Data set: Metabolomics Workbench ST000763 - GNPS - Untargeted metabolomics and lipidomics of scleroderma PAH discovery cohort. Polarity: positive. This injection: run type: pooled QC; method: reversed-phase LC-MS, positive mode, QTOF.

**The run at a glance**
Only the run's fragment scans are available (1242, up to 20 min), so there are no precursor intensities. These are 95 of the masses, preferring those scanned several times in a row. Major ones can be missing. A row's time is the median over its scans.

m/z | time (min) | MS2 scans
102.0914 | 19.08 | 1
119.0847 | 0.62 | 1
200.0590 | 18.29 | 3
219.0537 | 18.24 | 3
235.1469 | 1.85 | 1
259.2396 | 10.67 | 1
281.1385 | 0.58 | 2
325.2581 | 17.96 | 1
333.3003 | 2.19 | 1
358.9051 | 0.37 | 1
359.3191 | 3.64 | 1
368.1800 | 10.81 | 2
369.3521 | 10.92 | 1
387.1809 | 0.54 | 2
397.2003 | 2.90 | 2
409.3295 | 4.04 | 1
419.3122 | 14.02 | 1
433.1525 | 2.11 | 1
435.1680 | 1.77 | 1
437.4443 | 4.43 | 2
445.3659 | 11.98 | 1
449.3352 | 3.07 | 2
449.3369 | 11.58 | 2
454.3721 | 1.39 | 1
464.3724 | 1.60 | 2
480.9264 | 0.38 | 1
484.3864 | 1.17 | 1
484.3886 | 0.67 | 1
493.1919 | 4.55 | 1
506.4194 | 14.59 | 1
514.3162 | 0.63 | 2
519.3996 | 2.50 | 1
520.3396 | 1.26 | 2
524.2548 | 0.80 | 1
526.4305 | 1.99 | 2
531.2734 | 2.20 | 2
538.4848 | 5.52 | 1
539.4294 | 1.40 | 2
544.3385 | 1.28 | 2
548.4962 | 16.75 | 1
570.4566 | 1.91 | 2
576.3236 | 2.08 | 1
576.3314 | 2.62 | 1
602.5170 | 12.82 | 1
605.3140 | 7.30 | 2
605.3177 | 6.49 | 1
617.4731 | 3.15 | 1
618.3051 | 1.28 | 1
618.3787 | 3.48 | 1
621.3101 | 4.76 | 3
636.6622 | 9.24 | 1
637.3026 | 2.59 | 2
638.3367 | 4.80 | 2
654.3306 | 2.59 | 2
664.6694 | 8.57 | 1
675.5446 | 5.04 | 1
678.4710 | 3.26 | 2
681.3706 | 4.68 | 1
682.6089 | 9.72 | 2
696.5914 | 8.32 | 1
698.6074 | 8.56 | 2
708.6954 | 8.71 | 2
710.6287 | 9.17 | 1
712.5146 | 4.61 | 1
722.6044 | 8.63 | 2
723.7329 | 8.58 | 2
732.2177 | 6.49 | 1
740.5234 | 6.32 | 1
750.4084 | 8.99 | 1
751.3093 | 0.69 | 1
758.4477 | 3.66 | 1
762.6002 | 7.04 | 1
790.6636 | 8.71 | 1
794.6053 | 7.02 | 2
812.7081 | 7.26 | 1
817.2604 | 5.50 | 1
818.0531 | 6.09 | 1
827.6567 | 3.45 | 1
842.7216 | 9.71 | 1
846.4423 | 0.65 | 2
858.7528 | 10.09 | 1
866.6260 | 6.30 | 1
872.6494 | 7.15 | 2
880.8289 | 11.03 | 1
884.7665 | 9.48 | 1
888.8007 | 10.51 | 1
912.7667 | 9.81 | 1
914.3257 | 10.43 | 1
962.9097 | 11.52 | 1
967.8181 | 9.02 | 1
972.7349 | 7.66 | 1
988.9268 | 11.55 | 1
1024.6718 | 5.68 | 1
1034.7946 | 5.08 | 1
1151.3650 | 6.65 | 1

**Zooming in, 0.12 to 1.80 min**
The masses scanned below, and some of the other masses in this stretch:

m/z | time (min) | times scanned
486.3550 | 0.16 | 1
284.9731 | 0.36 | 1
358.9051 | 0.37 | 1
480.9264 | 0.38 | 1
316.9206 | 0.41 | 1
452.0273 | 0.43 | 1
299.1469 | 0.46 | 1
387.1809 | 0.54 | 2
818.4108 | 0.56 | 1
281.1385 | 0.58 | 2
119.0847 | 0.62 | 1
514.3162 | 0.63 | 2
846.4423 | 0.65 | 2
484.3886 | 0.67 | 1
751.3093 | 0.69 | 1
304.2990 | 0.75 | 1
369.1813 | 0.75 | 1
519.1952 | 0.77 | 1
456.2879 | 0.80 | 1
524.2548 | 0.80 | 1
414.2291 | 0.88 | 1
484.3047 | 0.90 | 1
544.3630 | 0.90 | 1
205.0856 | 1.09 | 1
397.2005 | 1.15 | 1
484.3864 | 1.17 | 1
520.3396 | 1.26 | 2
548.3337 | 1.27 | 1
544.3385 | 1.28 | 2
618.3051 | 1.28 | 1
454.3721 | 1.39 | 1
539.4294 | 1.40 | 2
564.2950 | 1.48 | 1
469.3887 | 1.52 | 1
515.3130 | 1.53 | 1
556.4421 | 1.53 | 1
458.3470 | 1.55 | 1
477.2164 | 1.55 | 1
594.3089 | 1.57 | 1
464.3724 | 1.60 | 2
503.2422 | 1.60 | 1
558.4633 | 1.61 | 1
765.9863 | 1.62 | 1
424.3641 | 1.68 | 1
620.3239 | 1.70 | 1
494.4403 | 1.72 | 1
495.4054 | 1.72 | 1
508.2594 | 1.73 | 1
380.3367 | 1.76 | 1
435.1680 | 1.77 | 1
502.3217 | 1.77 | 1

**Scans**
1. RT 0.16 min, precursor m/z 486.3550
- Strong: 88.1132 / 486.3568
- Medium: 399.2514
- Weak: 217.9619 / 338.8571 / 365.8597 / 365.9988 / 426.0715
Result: Small ions: 88.1132 C5H14N+. Ranked ion formulas (unconfirmed): C30H48NO4+, score 0.11.

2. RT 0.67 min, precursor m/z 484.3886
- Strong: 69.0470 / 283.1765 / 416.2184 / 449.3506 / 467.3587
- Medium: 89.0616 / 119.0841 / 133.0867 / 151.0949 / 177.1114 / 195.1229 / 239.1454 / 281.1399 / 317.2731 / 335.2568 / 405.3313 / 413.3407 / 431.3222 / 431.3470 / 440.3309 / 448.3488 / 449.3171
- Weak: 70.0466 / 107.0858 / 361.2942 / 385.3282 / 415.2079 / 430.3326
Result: Small ions: 133.0867 C6H13O3+, 107.0858 C8H11+. Often a marker: 133.0867 (polyethylene glycol unit); isomers are possible.

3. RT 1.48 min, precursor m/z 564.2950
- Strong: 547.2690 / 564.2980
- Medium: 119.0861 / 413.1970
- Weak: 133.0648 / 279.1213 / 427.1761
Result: Neutral losses: NH3 to 547.2690. Ion formula probably C33H42NO7+. (p = 0.57)

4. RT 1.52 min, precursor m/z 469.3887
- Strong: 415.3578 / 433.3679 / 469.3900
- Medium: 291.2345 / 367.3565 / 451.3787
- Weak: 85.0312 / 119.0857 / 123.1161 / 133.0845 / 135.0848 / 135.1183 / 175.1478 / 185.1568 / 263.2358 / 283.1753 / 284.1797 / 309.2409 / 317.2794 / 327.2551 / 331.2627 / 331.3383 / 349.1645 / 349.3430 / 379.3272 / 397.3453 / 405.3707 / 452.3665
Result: Neutral losses: H2O to 451.3787, 2 H2O to 433.3679, 3 H2O to 415.3578. Fragments: 433.3679 C28H49O3+, 415.3578 C28H47O2+, 367.3565 C24H47O2+. Likely formula C28H52O5 ([M+H]+, ion C28H53O5+). (p = 0.76)

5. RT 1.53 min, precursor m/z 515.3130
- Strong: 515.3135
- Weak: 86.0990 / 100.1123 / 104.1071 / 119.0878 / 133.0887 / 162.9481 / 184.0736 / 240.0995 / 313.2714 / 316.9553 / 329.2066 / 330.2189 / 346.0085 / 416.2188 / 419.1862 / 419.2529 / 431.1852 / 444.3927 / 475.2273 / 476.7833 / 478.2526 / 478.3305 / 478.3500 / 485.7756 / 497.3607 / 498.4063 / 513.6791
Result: Small ions: 104.1071 C5H14NO+, 100.1123 C6H14N+. Often a marker: 104.1071 (choline); isomers are possible.

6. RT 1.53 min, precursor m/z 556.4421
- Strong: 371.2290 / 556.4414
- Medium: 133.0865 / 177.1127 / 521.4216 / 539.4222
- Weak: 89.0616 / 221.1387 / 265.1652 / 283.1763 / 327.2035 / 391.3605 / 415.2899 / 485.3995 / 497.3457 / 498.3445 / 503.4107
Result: Peaks explained: 371.2290 C16H35O9+, 327.2035 C14H31O8+, 177.1127 C8H17O4+, 133.0865 C6H13O3+. [M+NH4]+ of C28H58O9; a weak lead is Octaethylene glycol monododecyl ether, CCCCCCCCCCCCOCCOCCOCCOCCOCCOCCOCCOCCO or something close to it. (p = 0.60)

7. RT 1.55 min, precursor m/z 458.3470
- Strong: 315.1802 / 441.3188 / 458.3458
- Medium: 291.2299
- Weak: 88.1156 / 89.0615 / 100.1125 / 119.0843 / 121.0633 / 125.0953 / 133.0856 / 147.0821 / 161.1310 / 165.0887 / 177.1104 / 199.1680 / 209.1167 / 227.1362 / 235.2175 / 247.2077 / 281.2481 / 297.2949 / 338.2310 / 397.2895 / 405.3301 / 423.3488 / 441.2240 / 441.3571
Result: Ion formula probably C25H48NO6+. This scan alone may not settle the call.

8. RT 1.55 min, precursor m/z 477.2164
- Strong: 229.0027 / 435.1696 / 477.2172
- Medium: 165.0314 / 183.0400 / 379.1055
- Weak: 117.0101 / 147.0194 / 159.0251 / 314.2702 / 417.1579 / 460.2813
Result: Neutral losses: C3H6 to 435.1696. Ion formula probably C22H39O7P2+. (p = 0.74)

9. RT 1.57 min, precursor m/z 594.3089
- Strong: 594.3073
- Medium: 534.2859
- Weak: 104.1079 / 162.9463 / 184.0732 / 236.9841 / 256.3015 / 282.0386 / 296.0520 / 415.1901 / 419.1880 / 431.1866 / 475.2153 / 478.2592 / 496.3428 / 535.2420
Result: Small ions: 104.1079 C5H14NO+. Often a marker: 104.1079 (choline); isomers are possible. Ranked ion formulas (unconfirmed): C29H49NNaO8S+, score 0.09.

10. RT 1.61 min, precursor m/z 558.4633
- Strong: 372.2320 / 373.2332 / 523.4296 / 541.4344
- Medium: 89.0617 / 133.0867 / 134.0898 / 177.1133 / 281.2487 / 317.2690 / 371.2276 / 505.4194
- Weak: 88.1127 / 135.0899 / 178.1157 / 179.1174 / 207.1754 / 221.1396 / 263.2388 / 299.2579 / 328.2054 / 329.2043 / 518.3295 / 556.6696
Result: Neutral losses: H2O + NH3 to 523.4296. Small ions: 133.0867 C6H13O3+. Often a marker: 133.0867 (polyethylene glycol unit); isomers are possible.

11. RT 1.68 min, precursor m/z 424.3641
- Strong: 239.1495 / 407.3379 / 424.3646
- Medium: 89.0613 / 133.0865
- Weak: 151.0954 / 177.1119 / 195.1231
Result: Neutral losses: NH3 to 407.3379. Peaks explained: 407.3379 C22H47O6+, 239.1495 C10H23O6+. Likely Laureth-5, CCCCCCCCCCCCOCCOCCOCCOCCOCCO or a close isomer (C22H46O6, [M+NH4]+). (p = 0.78)

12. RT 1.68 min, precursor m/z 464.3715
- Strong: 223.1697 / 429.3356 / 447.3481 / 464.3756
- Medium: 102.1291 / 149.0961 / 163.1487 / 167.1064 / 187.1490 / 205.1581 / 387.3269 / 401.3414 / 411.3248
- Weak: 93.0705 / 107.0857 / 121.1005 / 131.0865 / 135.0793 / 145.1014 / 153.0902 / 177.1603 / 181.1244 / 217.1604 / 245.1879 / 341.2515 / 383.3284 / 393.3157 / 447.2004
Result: Neutral losses: NH3 to 447.3481, H2O + NH3 to 429.3356. Peaks explained: 447.3481 C28H47O4+, 429.3356 C28H45O3+, 411.3248 C28H43O2+, 223.1697 C14H23O2+, 205.1581 C14H21O+, 163.1487 C12H19+. Likely formula C28H46O4 ([M+NH4]+, ion C28H50NO4+). (p = 0.77)

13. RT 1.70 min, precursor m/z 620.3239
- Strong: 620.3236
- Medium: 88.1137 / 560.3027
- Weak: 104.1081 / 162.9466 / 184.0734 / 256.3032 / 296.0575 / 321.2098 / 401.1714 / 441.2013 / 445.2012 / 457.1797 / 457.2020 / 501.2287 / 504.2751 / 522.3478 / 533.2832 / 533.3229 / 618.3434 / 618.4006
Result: Neutral losses: C2H4O2 to 560.3027. Small ions: 104.1081 C5H14NO+. Often a marker: 104.1081 (choline); isomers are possible.

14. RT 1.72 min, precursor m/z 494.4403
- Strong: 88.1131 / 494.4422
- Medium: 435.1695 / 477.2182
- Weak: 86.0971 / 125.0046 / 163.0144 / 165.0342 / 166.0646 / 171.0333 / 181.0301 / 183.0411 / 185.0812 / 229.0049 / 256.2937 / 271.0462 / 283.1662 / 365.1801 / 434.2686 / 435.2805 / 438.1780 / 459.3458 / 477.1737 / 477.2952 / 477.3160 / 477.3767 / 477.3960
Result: Small ions: 88.1131 C5H14N+, 86.0971 C5H12N+.

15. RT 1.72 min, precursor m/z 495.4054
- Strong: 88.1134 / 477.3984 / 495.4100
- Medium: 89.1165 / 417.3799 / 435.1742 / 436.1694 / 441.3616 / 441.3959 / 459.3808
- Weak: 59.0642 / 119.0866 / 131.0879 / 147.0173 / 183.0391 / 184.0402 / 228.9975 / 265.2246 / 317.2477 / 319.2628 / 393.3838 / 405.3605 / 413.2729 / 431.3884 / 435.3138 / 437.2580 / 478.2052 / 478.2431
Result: Neutral losses: H2O to 477.3984. Small ions: 119.0866 C9H11+.

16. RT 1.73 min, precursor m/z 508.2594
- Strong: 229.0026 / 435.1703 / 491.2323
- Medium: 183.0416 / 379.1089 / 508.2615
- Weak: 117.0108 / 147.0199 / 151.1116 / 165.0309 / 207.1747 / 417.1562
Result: Neutral losses: NH3 to 491.2323. Assigned product ions: 491.2323 C23H41O7P2+, 435.1703 C19H33O7P2+, 379.1089 C15H25O7P2+, 229.0026 C5H11O6P2+, 165.0309 C5H10O4P+. Ion formula probably C23H44NO7P2+. (p = 0.57)

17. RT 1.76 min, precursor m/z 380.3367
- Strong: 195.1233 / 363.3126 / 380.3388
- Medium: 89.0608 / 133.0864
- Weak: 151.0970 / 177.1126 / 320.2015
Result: Neutral losses: NH3 to 363.3126. Assigned product ions: 363.3126 C20H43O5+, 195.1233 C8H19O5+. Likely 3,6,9,12-Tetraoxatetracosan-1-ol, CCCCCCCCCCCCOCCOCCOCCOCCO or a close isomer (C20H42O5, [M+NH4]+). (p = 0.79) Likely class: Organooxygen compounds.

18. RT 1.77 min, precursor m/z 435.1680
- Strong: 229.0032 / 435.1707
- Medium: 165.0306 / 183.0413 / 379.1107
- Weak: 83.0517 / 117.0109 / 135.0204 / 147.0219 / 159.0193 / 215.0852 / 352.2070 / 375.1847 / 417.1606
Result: Fragments: 229.0032 C5H11O6P2+, 165.0306 C5H10O4P+, 147.0219 C5H8O3P+. Likely formula C19H32O7P2 ([M+H]+, ion C19H33O7P2+). (p = 0.81).
Ranked candidates for C19H32O7P2 [M+H]+: 18% CC(C)(C)c1ccc(OP2OCC(CO)(COP(O)O)CO2)c(C(C)(C)C)c1 (in silico); 82% something else

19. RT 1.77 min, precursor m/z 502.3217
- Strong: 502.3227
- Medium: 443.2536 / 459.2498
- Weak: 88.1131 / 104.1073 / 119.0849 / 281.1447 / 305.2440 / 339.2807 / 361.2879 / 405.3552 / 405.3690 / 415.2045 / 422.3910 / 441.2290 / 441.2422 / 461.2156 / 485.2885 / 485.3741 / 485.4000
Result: Small ions: 104.1073 C5H14NO+, 88.1131 C5H14N+.

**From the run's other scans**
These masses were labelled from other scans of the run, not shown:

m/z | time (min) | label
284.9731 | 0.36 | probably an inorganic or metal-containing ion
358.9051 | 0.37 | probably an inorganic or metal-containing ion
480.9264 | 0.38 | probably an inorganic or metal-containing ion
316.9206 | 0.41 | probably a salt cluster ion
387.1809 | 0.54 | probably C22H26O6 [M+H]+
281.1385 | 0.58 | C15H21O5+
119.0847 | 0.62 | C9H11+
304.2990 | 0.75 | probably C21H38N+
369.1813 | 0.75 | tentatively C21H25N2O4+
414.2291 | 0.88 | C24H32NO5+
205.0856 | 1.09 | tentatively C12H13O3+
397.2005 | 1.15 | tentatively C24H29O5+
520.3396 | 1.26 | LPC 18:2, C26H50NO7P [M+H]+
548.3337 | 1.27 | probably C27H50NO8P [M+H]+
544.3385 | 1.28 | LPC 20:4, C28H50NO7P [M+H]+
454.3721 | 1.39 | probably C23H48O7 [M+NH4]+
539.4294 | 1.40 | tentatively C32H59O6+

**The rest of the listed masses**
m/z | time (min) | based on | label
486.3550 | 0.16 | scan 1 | unknown
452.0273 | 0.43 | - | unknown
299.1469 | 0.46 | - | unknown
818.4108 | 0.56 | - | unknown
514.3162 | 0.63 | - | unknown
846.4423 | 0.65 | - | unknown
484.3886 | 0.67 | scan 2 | unknown
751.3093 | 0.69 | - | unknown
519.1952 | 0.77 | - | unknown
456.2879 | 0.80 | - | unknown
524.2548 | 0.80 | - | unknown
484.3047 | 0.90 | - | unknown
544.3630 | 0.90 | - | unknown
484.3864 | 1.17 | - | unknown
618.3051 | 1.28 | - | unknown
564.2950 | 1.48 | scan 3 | tentatively C33H42NO7+
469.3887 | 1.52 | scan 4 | probably C28H52O5 [M+H]+
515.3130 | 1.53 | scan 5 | unknown
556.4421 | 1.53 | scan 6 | tentatively Octaethylene glycol monododecyl ether or an isomer, C28H58O9 [M+NH4]+, usually a lab contaminant
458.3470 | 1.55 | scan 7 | tentatively C25H48NO6+
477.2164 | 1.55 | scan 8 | tentatively C22H39O7P2+
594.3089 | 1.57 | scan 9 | unknown
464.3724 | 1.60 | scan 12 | probably C28H46O4 [M+NH4]+
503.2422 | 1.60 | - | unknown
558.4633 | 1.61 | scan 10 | unknown
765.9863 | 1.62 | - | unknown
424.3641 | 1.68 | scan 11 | likely Laureth-5 or an isomer, C22H46O6 [M+NH4]+, usually a lab contaminant
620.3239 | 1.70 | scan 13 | unknown
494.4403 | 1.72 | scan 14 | unknown
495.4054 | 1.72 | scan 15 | unknown
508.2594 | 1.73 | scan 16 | tentatively C23H44NO7P2+
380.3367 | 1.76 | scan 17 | likely 3,6,9,12-Tetraoxatetracosan-1-ol or an isomer, C20H42O5 [M+NH4]+, usually a lab contaminant
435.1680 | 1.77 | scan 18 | probably C19H32O7P2 [M+H]+
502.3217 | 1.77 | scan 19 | unknown